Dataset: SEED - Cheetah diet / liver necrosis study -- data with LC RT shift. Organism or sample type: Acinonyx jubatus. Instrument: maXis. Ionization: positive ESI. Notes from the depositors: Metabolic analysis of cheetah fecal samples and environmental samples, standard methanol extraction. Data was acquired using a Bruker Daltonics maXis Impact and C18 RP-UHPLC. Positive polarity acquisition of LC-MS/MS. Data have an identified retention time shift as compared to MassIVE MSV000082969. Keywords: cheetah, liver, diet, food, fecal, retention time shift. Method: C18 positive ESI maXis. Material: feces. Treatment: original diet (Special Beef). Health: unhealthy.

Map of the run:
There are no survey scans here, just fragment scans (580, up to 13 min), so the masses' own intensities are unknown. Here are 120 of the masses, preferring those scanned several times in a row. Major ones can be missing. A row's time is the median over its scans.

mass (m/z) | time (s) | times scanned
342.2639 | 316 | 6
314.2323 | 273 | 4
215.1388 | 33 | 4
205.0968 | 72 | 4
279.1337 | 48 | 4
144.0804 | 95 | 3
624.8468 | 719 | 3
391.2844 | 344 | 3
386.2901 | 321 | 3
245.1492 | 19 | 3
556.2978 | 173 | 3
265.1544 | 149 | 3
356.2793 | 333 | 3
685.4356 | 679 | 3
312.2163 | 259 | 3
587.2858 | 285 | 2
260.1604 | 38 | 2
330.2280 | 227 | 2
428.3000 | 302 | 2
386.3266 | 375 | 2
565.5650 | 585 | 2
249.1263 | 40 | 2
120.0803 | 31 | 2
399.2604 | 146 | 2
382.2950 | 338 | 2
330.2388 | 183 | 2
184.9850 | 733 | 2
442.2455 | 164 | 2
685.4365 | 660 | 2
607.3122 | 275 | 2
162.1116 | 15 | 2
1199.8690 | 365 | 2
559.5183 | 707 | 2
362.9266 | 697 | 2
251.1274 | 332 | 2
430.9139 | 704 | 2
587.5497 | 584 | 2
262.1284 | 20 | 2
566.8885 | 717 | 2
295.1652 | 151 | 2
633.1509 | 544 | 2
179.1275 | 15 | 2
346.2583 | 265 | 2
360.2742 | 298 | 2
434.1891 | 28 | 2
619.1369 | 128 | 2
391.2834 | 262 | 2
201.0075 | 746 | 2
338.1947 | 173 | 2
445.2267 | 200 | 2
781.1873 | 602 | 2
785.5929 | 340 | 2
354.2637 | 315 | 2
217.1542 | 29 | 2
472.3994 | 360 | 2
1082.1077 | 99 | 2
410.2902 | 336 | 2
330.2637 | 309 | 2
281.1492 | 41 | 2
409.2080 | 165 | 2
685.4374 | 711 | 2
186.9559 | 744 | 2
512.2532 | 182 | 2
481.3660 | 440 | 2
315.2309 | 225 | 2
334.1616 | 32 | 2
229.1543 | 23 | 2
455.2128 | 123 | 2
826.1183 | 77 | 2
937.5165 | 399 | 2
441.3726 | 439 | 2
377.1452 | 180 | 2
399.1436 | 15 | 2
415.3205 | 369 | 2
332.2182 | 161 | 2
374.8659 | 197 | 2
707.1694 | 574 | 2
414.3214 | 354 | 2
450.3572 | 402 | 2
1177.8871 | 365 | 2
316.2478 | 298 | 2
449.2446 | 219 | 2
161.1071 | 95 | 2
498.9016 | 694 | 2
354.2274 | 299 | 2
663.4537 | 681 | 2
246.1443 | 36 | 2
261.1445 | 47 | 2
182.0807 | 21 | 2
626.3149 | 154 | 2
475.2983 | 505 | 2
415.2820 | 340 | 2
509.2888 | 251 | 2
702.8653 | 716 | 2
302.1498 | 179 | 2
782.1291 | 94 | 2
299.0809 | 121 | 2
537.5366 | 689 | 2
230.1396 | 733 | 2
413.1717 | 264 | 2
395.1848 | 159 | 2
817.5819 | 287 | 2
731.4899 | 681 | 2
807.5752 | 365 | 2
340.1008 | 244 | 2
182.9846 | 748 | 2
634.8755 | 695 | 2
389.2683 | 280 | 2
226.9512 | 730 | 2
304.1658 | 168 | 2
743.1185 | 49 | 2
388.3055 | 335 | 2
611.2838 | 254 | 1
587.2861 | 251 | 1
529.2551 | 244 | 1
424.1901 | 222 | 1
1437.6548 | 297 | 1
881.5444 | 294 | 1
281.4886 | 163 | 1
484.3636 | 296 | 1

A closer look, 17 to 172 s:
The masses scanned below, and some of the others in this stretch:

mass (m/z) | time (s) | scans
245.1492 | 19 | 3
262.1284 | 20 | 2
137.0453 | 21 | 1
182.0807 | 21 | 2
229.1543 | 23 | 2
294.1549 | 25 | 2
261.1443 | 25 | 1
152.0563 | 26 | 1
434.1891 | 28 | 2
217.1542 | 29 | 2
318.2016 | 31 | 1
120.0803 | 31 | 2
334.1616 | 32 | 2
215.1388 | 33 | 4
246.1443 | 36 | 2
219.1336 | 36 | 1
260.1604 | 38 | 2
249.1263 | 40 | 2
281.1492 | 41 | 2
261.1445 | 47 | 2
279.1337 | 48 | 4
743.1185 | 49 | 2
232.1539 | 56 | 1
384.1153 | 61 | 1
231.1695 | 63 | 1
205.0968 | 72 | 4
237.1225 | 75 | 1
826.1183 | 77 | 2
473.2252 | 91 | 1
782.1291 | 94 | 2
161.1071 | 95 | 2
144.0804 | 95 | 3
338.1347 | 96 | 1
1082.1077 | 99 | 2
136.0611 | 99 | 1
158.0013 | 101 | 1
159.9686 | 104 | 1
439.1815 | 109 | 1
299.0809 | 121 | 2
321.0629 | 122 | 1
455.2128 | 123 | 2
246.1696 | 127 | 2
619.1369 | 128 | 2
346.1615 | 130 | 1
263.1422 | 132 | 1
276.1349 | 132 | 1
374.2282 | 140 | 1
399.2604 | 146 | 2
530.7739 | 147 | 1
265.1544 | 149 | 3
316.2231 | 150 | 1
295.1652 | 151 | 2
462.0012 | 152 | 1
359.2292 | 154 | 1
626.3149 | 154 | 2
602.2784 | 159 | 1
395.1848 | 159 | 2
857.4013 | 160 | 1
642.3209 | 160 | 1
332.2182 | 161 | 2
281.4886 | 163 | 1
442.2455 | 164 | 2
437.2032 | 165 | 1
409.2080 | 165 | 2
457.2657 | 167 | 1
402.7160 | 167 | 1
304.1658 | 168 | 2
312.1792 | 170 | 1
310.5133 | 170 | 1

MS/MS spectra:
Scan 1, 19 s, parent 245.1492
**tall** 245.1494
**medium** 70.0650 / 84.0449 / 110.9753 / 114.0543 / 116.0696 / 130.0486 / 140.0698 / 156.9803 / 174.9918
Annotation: The ion is C11H21N2O4+. A better scan would help confirm this. (p = 0.96).
Peak assignments:
m/z 70.0650 C4H8N+
m/z 84.0449 C4H6NO+
m/z 114.0543 C5H8NO2+
m/z 116.0696 C5H10NO2+
m/z 130.0486 C5H8NO3+
m/z 140.0698 C7H10NO2+
m/z 245.1494 C11H21N2O4+ precursor

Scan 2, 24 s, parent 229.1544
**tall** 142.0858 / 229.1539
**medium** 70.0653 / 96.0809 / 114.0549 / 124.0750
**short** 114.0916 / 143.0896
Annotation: [M]+ of C11H21N2O3; best candidate, uncertain: Tmap, CC(C(=O)N1CCCC1C(=O)[O-])[N+](C)(C)C. (p = 0.68).
Possible structures (probability):
68% Tmap, CC(C(=O)N1CCCC1C(=O)[O-])[N+](C)(C)C as [M]+
3% C[N+](C)(C)CCC(=O)N1CCCC1C(=O)O as [M]+ (in silico)
29% none of these
Peak assignments:
m/z 70.0653 C4H8N+
m/z 96.0809 C6H10N+
m/z 114.0549 C5H8NO2+
m/z 114.0916 C6H12NO+
m/z 124.0750 C7H10NO+
m/z 142.0858 C7H12NO2+ (loss of C4H9NO)
m/z 229.1539 C11H21N2O3+ precursor

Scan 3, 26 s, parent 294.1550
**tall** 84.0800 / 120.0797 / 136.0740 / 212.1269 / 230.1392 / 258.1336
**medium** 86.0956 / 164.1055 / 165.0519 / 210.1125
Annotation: Ion C12H24NO7+, likely [M+H]+ of C12H23NO7; structure open. A better scan would help confirm this. (p = 0.90).
Possible structures for C12H23NO7 [M+H]+ (probability):
40% CC(C)CC(NC(C=O)C(O)C(O)C(O)CO)C(=O)O
5% CC(C)CC(NCC(=O)C(O)C(O)C(O)CO)C(=O)O
55% none of these
Peak assignments:
m/z 84.0800 C5H10N+
m/z 86.0956 C5H12N+
m/z 120.0797 C8H10N+
m/z 210.1125 C11H16NO3+
m/z 212.1269 C11H18NO3+
m/z 258.1336 C12H20NO5+ (loss of 2 H2O)

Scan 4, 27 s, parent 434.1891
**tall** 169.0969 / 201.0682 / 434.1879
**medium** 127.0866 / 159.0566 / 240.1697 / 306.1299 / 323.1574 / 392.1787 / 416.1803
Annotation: Ion C17H32N5O4S2+, likely [M+H]+ of C17H31N5O4S2; structure open. A better scan would help confirm this. (p = 0.78).
Peak assignments:
m/z 127.0866 C6H11N2O+
m/z 169.0969 C8H13N2O2+
m/z 201.0682 C8H13N2O2S+
m/z 240.1697 C12H22N3O2+
m/z 306.1299 C12H24N3O2S2+
m/z 434.1879 C17H32N5O4S2+ precursor

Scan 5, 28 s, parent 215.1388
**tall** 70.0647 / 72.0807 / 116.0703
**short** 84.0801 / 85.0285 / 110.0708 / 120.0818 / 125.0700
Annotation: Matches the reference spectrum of Valylproline. Formula C10H18N2O3, ion [M+H]+, structure CC(C)C(N)C(=O)N1CCCC1C(=O)O. Stereochemistry is not determined.
Peak assignments:
m/z 70.0647 C4H8N+ pyrrolinium (proline/pyrrolidine immonium)
m/z 72.0807 C4H10N+ valine immonium
m/z 84.0801 C5H10N+
m/z 116.0703 C5H10NO2+ (loss of C5H9NO)
m/z 125.0700 C6H9N2O+ (loss of C4H10O2)

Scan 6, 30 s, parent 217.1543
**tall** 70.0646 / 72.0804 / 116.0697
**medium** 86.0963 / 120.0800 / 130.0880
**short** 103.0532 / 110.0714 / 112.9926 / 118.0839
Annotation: Ion C10H21N2O3+, likely [M+H]+ of C10H20N2O3; structure open. (p = 0.95). Class: Carboxylic acids and derivatives.
Possible structures for C10H20N2O3 [M+H]+ (probability):
16% Valylvaline, CC(C)C(N)C(=O)NC(C(=O)O)C(C)C
84% none of these
Peak assignments:
m/z 70.0646 C4H8N+
m/z 72.0804 C4H10N+
m/z 86.0963 C5H12N+
m/z 103.0532 C8H7+
m/z 116.0697 C5H10NO2+
m/z 120.0800 C8H10N+

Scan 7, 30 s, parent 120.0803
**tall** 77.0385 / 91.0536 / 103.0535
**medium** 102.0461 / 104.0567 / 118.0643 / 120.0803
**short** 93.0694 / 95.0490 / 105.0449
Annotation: The ion is C8H10N+. (p = 1.00).
Peak assignments:
m/z 77.0385 C6H5+ (loss of C2H5N)
m/z 91.0536 C7H7+ (loss of CH3N)
m/z 93.0694 C7H9+ (loss of HCN)
m/z 102.0461 C8H6+•
m/z 103.0535 C8H7+ (loss of NH3)
m/z 120.0803 C8H10N+ precursor

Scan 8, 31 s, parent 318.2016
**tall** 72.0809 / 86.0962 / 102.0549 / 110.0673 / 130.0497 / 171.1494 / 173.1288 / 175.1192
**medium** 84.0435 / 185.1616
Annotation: Tentative formulas, best first: C14H28N3O5+, score 0.32. By mass alone: 171.1494 C9H19N2O+, 130.0497 C5H8NO3+, 102.0549 C4H8NO2+, 86.0962 C5H12N+, 84.0435 C4H6NO+, 72.0809 C4H10N+.

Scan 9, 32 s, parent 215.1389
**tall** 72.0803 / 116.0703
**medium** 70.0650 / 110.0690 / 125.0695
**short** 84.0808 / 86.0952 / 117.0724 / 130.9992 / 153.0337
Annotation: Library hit: Valylproline; C10H18N2O3; [M+H]+; CC(C)C(N)C(=O)N1CCCC1C(=O)O.
Peak assignments:
m/z 70.0650 C4H8N+ pyrrolinium (proline/pyrrolidine immonium)
m/z 72.0803 C4H10N+ valine immonium
m/z 84.0808 C5H10N+
m/z 86.0952 C5H12N+
m/z 116.0703 C5H10NO2+ (loss of C5H9NO)

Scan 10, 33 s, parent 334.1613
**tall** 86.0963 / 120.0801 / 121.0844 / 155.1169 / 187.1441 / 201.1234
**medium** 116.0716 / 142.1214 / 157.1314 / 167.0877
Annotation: Ion C13H24N3O7+, likely [M+H]+ of C13H23N3O7; structure open. (p = 0.90).
Possible structures for C13H23N3O7 [M+H]+ (probability):
7% Asp-Leu-Ser, CC(C)CC(NC(=O)C(N)CC(=O)O)C(=O)NC(CO)C(=O)O
3% Asp-Ile-Ser, CCC(C)C(NC(=O)C(N)CC(=O)O)C(=O)NC(CO)C(=O)O
90% none of these
Peak assignments:
m/z 86.0963 C5H12N+
m/z 120.0801 C8H10N+
m/z 142.1214 C8H16NO+
m/z 155.1169 C8H15N2O+
m/z 187.1441 C9H19N2O2+
m/z 201.1234 C9H17N2O3+

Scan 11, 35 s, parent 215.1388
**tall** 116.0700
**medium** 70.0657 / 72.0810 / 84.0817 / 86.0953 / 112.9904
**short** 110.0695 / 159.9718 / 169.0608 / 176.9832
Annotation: Ion C10H19N2O3+, likely [M+H]+ of C10H18N2O3; structure open. (p = 0.93). Class: Carboxylic acids and derivatives. A better scan would help confirm this.
Peak assignments:
m/z 70.0657 C4H8N+
m/z 72.0810 C4H10N+
m/z 86.0953 C5H12N+
m/z 116.0700 C5H10NO2+ (loss of C5H9NO)

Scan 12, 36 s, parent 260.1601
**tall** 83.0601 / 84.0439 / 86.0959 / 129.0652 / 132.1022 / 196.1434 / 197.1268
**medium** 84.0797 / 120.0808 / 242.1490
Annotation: Ion C11H22N3O4+, likely [M+H]+ of C11H21N3O4; structure open. (p = 0.96). Class: Carboxylic acids and derivatives.
Peak assignments:
m/z 83.0601 C4H7N2+
m/z 84.0439 C4H6NO+
m/z 84.0797 C5H10N+
m/z 86.0959 C5H12N+
m/z 120.0808 C8H10N+
m/z 129.0652 C5H9N2O2+
m/z 132.1022 C6H14NO2+
m/z 196.1434 C10H18N3O+ (loss of CH2O2 + H2O)
m/z 242.1490 C11H20N3O3+ (loss of H2O)

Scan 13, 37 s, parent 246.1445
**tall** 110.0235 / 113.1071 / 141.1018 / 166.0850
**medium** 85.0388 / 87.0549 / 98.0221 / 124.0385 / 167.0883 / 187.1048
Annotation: [M+H]+ of C10H19N3O4; a weak lead is Asn-Leu, CC(C)CC(NC(=O)C(N)CC(N)=O)C(=O)O or something close to it. (p = 0.63).
Peak assignments:
m/z 85.0388 C3H5N2O+
m/z 87.0549 C3H7N2O+
m/z 110.0235 C5H4NO2+
m/z 113.1071 C6H13N2+
m/z 124.0385 C6H6NO2+
m/z 141.1018 C7H13N2O+
m/z 166.0850 C9H12NO2+

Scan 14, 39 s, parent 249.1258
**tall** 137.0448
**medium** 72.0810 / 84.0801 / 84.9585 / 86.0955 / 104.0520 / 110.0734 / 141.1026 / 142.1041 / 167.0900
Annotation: By mass alone: 141.1026 C7H13N2O+, 86.0955 C5H12N+, 84.0801 C5H10N+, 72.0810 C4H10N+.

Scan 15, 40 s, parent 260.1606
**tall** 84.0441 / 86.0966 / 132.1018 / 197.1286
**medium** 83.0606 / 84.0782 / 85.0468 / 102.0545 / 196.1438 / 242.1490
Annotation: [M+H]+ of C11H21N3O4; a weak lead is Gln-Leu, CC(C)CC(NC(=O)C(N)CCC(N)=O)C(=O)O or something close to it. (p = 0.54).
Peak assignments:
m/z 83.0606 C4H7N2+
m/z 84.0441 C4H6NO+
m/z 86.0966 C5H12N+
m/z 102.0545 C4H8NO2+
m/z 132.1018 C6H14NO2+
m/z 196.1438 C10H18N3O+ (loss of CH2O2 + H2O)
m/z 197.1286 C10H17N2O2+ (loss of CH5NO2)
m/z 242.1490 C11H20N3O3+ (loss of H2O)

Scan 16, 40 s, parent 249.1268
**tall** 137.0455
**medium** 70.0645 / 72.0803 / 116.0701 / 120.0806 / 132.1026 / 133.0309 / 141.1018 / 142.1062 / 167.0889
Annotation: Ion formula probably C10H21N2O3S+. The call may need more than this one scan. Much of the strong signal is not assigned to this ion.

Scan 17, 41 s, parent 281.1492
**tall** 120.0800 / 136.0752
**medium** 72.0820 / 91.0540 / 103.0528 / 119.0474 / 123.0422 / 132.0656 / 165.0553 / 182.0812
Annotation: Ion C14H21N2O4+, likely [M+H]+ of C14H20N2O4; structure open. (p = 0.92). Class: Carboxylic acids and derivatives.
Possible structures for C14H20N2O4 [M+H]+ (probability):
13% Val-Tyr, CC(C)C(N)C(=O)NC(Cc1ccc(O)cc1)C(=O)O
9% 2-(5-aminopentanoylamino)-3-(4-hydroxyphenyl)propanoic acid, NCCCCC(=O)NC(Cc1ccc(O)cc1)C(=O)O
6% Tyrosyl-Valine, CC(C)C(NC(=O)C(N)Cc1ccc(O)cc1)C(=O)O
72% none of these
Peak assignments:
m/z 91.0540 C7H7+
m/z 120.0800 C8H10N+
m/z 132.0656 C5H10NO3+
m/z 136.0752 C8H10NO+
m/z 182.0812 C9H12NO3+ (loss of C5H9NO)

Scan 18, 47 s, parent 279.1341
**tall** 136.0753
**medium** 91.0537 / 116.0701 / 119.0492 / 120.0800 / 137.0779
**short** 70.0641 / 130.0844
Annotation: Ion C14H19N2O4+, likely [M+H]+ of C14H18N2O4; structure open. (p = 0.96).
Peak assignments:
m/z 70.0641 C4H8N+
m/z 91.0537 C7H7+
m/z 116.0701 C5H10NO2+
m/z 119.0492 C8H7O+
m/z 120.0800 C8H10N+
m/z 136.0753 C8H10NO+

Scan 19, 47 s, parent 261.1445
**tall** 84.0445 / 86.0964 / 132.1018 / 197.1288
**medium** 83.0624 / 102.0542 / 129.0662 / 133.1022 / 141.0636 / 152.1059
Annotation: Ion C11H21N2O5+, likely [M+H]+ of C11H20N2O5; structure open. (p = 0.99).
Possible structures for C11H20N2O5 [M+H]+ (probability):
50% Glu-Leu, CC(C)CC(NC(=O)C(N)CCC(=O)O)C(=O)O
4% glutamylisoleucine, CCC(C)C(NC(=O)C(N)CCC(=O)O)C(=O)O
46% none of these
Peak assignments:
m/z 84.0445 C4H6NO+
m/z 86.0964 C5H12N+
m/z 102.0542 C4H8NO2+
m/z 129.0662 C5H9N2O2+
m/z 132.1018 C6H14NO2+
m/z 152.1059 C9H14NO+
m/z 197.1288 C10H17N2O2+ (loss of CH2O2 + H2O)

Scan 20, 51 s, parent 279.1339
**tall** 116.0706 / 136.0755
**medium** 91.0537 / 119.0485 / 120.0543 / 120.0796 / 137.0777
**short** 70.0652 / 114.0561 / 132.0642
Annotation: Level 3: C14H18N2O4 | [M+H]+ | tyrosyl-proline or isomer | c1(O)ccc(CC(N)C(=O)N2CCCC2C(=O)O)cc1.
Peak assignments:
m/z 70.0652 C4H8N+
m/z 91.0537 C7H7+
m/z 116.0706 C5H10NO2+
m/z 119.0485 C8H7O+
m/z 136.0755 C8H10NO+

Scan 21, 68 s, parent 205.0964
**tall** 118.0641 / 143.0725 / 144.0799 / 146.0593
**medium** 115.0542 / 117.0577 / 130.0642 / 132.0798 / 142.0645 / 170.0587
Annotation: [M+H]+ of Tryptophan (C11H12N2O2); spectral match. NC(Cc1c[nH]c2ccccc12)C(=O)O.
Peak assignments:
m/z 115.0542 C9H7+ (loss of C2H6N2O2)
m/z 117.0577 C8H7N+•
m/z 118.0641 C8H8N+ (loss of C3H5NO2)
m/z 130.0642 C9H8N+ indolylmethyl (quinolinium)
m/z 132.0798 C9H10N+ (loss of C2H3NO2)
m/z 142.0645 C10H8N+ (loss of CH5NO2)
m/z 143.0725 C10H9N+•
m/z 144.0799 C10H10N+ (loss of CH3NO2)
m/z 146.0593 C9H8NO+ (loss of C2H5NO)
m/z 170.0587 C11H8NO+ (loss of H2O + NH3)

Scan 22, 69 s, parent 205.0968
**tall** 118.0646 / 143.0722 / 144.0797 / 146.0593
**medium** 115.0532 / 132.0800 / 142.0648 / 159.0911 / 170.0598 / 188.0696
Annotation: Putatively Tryptophan (C11H12N2O2, [M+H]+): NC(Cc1c[nH]c2ccccc12)C(=O)O.
Peak assignments:
m/z 115.0532 C9H7+ (loss of C2H6N2O2)
m/z 118.0646 C8H8N+ (loss of C3H5NO2)
m/z 132.0800 C9H10N+ (loss of C2H3NO2)
m/z 142.0648 C10H8N+ (loss of CH5NO2)
m/z 143.0722 C10H9N+•
m/z 144.0797 C10H10N+ (loss of CH3NO2)
m/z 146.0593 C9H8NO+ (loss of C2H5NO)
m/z 159.0911 C10H11N2+ tryptophan immonium
m/z 170.0598 C11H8NO+ (loss of H2O + NH3)
m/z 188.0696 C11H10NO2+ (loss of NH3)

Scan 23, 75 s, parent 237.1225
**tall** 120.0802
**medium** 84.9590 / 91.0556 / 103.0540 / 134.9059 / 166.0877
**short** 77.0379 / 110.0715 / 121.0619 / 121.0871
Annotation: Tentative formulas, best first: C12H17N2O3+, score 0.17. By mass alone: 120.0802 C8H10N+, 103.0540 C8H7+.

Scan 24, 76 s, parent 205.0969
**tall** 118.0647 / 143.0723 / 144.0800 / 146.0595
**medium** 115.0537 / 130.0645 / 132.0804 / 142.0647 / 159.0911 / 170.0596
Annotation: [M+H]+, C11H12N2O2, NC(Cc1c[nH]c2ccccc12)C(=O)O, Tryptophan [level 2].
Peak assignments:
m/z 115.0537 C9H7+ (loss of C2H6N2O2)
m/z 118.0647 C8H8N+ (loss of C3H5NO2)
m/z 130.0645 C9H8N+ indolylmethyl (quinolinium)
m/z 132.0804 C9H10N+ (loss of C2H3NO2)
m/z 142.0647 C10H8N+ (loss of CH5NO2)
m/z 143.0723 C10H9N+•
m/z 144.0800 C10H10N+ (loss of CH3NO2)
m/z 146.0595 C9H8NO+ (loss of C2H5NO)
m/z 159.0911 C10H11N2+ tryptophan immonium
m/z 170.0596 C11H8NO+ (loss of H2O + NH3)

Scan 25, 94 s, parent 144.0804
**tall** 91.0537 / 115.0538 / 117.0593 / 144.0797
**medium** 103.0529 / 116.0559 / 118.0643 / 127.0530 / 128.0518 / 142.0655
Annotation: The ion is C10H10N+. (p = 1.00).
Peak assignments:
m/z 91.0537 C7H7+ (loss of C3H3N)
m/z 115.0538 C9H7+ (loss of CH3N)
m/z 127.0530 C10H7+ (loss of NH3)
m/z 144.0797 C10H10N+ precursor

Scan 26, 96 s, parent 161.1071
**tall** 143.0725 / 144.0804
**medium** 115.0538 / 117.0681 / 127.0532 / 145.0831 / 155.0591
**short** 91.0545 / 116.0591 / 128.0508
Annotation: Likely Tryptamine, NCCc1c[nH]c2ccccc12 (C10H12N2, [M+H]+). (p = 0.83). Class: Indoles and derivatives.
Possible structures for C10H12N2 [M+H]+ (probability):
83% Tryptamine, NCCc1c[nH]c2ccccc12
17% none of these
Peak assignments:
m/z 91.0545 C7H7+ (loss of C3H6N2)
m/z 115.0538 C9H7+ (loss of CH6N2)
m/z 143.0725 C10H9N+•
m/z 144.0804 C10H10N+ (loss of NH3)

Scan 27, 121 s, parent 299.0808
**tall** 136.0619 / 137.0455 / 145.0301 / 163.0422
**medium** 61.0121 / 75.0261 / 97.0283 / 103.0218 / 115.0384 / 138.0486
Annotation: Level 3: C11H14N4O4S | [M+H]+ | 5'-Methylthioinosine or isomer | CSCC1OC(n2cnc3c(=O)[nH]cnc32)C(O)C1O.
Peak assignments:
m/z 75.0261 C3H7S+
m/z 97.0283 C5H5O2+
m/z 103.0218 C4H7OS+
m/z 115.0384 C5H7O3+
m/z 137.0455 C5H5N4O+
m/z 163.0422 C6H11O3S+

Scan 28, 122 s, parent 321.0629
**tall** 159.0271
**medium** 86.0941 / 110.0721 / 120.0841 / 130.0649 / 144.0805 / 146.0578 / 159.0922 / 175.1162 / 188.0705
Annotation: Comes out with scan 27, and together they fit one molecule, C11H14N4O4S, as [M+H]+ there and [M+Na]+ here. [M+Na]+ of C11H14N4O4S; a weak lead is 5'-Methylthioinosine, CSCC1OC(n2cnc3c(=O)[nH]cnc32)C(O)C1O or something close to it. (p = 0.67).
Possible structures for C11H14N4O4S [M+Na]+ (probability):
10% 5'-Methylthioinosine, CSCC1OC(n2cnc3c(=O)[nH]cnc32)C(O)C1O
90% none of these
Peak assignments:
m/z 130.0649 C9H8N+
m/z 144.0805 C10H10N+
m/z 146.0578 C7H9NNaO+
m/z 159.0271 C5H4N4NaO+

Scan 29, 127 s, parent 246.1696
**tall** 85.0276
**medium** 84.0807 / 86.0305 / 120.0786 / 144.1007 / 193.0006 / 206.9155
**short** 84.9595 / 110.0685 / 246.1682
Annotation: The ion is C12H24NO4+. (p = 0.99).
Peak assignments:
m/z 84.0807 C5H10N+
m/z 85.0276 C4H5O2+
m/z 144.1007 C7H14NO2+
m/z 246.1682 C12H24NO4+ precursor

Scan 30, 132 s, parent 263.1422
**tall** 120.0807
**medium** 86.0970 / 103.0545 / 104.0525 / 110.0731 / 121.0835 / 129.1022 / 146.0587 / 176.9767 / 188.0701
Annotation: Tentative formulas, best first: C11H23N2O3S+, score 0.16. By mass alone: 129.1022 C6H13N2O+, 103.0545 C8H7+, 86.0970 C5H12N+.

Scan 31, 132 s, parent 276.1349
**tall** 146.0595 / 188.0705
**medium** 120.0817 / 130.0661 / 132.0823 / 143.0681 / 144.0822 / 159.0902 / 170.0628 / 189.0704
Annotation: [M+H]+ of C14H17N3O3; a weak lead is Alanyl-tryptophan, CC(N)C(=O)NC(Cc1c[nH]c2ccccc12)C(=O)O or something close to it. (p = 0.51).
Peak assignments:
m/z 146.0595 C9H8NO+
m/z 159.0902 C10H11N2+
m/z 188.0705 C11H10NO2+ (loss of C3H8N2O)

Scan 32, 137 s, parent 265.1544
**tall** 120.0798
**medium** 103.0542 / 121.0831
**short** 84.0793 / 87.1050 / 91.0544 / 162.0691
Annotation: Ion C14H21N2O3+, likely [M+H]+ of C14H20N2O3; structure open. (p = 0.99). Class: Carboxylic acids and derivatives.
Peak assignments:
m/z 91.0544 C7H7+
m/z 103.0542 C8H7+
m/z 120.0798 C8H10N+

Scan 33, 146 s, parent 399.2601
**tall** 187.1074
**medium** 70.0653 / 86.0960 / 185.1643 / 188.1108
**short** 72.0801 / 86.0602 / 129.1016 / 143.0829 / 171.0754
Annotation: Ion C19H35N4O5+, likely [M+H]+ of C19H34N4O5; structure open. (p = 0.95). Class: Polypeptides.
Possible structures for C19H34N4O5 [M+H]+ (probability):
6% CC(C)CC(N)C(=O)NC(C(=O)N1CCCC1C(=O)NC(C)C(=O)O)C(C)C (in silico)
4% CCC(C)C(N)C(=O)NC(C(=O)N1CCCC1C(=O)NC(C)C(=O)O)C(C)C (in silico)
4% CCC(C)C(NC(=O)C(N)C(C)C)C(=O)N1CCCC1C(=O)NC(C)C(=O)O (in silico)
86% none of these
Peak assignments:
m/z 70.0653 C4H8N+
m/z 72.0801 C4H10N+
m/z 86.0960 C5H12N+
m/z 129.1016 C6H13N2O+
m/z 185.1643 C10H21N2O+
m/z 187.1074 C8H15N2O3+

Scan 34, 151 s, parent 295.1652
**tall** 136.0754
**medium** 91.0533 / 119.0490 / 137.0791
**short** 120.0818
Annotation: [M+H]+, C15H22N2O4, CC(C)CC(NC(=O)C(N)Cc1ccc(O)cc1)C(=O)O, H-Tyr-Leu-OH [level 2] The spectrum does not separate it from H-Tyr-Ile-OH (CCC(C)C(NC(=O)C(N)Cc1ccc(O)cc1)C(=O)O).
Peak assignments:
m/z 91.0533 C7H7+
m/z 119.0490 C8H7O+
m/z 136.0754 C8H10NO+

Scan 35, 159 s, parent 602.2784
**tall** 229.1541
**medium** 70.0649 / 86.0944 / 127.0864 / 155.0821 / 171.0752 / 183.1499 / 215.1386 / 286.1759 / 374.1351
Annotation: Ion C24H40N7O11+, likely [M+H]+ of C24H39N7O11; structure open. A better scan would help confirm this. (p = 0.79).
Peak assignments:
m/z 70.0649 C4H8N+
m/z 127.0864 C6H11N2O+
m/z 171.0752 C7H11N2O3+
m/z 215.1386 C10H19N2O3+
m/z 229.1541 C11H21N2O3+

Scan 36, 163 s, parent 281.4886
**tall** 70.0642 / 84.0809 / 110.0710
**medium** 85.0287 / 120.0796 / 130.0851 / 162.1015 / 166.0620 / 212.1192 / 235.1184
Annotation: By mass alone: 70.0642 C4H8N+.

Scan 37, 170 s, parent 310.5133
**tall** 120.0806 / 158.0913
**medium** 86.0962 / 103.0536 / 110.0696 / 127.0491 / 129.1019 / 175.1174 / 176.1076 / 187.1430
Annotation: By mass alone: 103.0536 C8H7+, 86.0962 C5H12N+.

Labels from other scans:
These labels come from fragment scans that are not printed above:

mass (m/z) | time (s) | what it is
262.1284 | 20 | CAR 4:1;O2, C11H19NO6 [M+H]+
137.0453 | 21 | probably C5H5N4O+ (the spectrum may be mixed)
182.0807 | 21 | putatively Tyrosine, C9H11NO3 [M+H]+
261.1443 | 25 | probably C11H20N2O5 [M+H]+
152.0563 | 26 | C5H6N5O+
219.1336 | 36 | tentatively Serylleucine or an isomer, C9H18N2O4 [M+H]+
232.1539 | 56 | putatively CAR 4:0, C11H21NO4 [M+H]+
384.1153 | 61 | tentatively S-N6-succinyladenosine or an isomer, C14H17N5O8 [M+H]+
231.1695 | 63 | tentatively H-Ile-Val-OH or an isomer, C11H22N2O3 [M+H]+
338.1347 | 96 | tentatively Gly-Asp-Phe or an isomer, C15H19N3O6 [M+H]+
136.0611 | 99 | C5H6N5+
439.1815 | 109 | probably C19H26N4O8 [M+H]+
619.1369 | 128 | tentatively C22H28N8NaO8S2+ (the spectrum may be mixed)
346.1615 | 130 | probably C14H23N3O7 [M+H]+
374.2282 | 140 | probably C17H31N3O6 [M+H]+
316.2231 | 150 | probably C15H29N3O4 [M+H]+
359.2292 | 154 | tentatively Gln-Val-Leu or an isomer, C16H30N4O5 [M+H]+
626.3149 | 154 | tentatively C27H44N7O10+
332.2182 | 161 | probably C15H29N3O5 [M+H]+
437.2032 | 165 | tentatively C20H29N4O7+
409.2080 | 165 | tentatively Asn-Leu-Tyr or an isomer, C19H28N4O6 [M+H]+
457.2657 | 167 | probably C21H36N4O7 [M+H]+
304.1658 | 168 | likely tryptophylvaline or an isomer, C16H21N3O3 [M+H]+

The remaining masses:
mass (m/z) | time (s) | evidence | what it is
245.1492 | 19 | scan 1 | probably C11H21N2O4+
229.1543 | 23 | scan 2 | tentatively Tmap, C11H21N2O3 [M]+
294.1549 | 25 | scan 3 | probably C12H23NO7 [M+H]+
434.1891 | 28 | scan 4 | probably C17H31N5O4S2 [M+H]+
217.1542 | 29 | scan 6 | probably C10H20N2O3 [M+H]+
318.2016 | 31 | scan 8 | unassigned
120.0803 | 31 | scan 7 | C8H10N+
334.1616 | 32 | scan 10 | probably C13H23N3O7 [M+H]+
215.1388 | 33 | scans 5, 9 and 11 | putatively Valylproline, C10H18N2O3 [M+H]+
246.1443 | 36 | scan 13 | tentatively Asn-Leu or an isomer, C10H19N3O4 [M+H]+
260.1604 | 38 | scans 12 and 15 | tentatively Gln-Leu or an isomer, C11H21N3O4 [M+H]+
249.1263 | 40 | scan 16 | tentatively C10H21N2O3S+ (the spectrum may be mixed)
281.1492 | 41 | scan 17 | probably C14H20N2O4 [M+H]+
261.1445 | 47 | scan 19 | probably C11H20N2O5 [M+H]+
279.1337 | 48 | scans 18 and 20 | tentatively tyrosyl-proline or an isomer, C14H18N2O4 [M+H]+
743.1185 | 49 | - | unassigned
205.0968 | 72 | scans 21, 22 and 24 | putatively Tryptophan, C11H12N2O2 [M+H]+
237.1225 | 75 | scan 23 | unassigned
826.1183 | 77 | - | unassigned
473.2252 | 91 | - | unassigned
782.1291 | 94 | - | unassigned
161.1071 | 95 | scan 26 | likely Tryptamine, C10H12N2 [M+H]+
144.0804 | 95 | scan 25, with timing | probably [M+H-NH3]+ of the molecule that gives 161.1071 (likely Tryptamine)
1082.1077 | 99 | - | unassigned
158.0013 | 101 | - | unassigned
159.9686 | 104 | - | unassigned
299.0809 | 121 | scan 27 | tentatively 5'-Methylthioinosine or an isomer, C11H14N4O4S [M+H]+
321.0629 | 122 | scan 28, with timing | probably [M+Na]+ of the molecule that gives 299.0809 (tentatively 5'-Methylthioinosine or an isomer)
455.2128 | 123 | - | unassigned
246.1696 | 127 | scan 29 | C12H24NO4+
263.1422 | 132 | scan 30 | unassigned
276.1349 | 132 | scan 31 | tentatively Alanyl-tryptophan or an isomer, C14H17N3O3 [M+H]+
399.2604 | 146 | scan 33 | probably C19H34N4O5 [M+H]+
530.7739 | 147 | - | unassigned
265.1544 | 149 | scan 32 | probably C14H20N2O3 [M+H]+
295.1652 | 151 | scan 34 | putatively H-Tyr-Leu-OH or an isomer, C15H22N2O4 [M+H]+
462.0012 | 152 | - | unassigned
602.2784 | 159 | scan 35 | probably C24H39N7O11 [M+H]+
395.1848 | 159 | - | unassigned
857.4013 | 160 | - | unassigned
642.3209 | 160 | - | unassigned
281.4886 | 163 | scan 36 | unassigned
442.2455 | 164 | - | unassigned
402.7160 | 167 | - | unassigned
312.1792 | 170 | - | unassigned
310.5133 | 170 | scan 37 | unassigned

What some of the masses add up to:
- At 95 s, 2 masses probably come from one molecule, likely Tryptamine (C10H12N2): 161.1071 [M+H]+ and 144.0804 [M+H-NH3]+.
- At 121 s, 2 masses probably come from one molecule, tentatively 5'-Methylthioinosine or an isomer (C11H14N4O4S): 299.0809 [M+H]+ and 321.0629 [M+Na]+.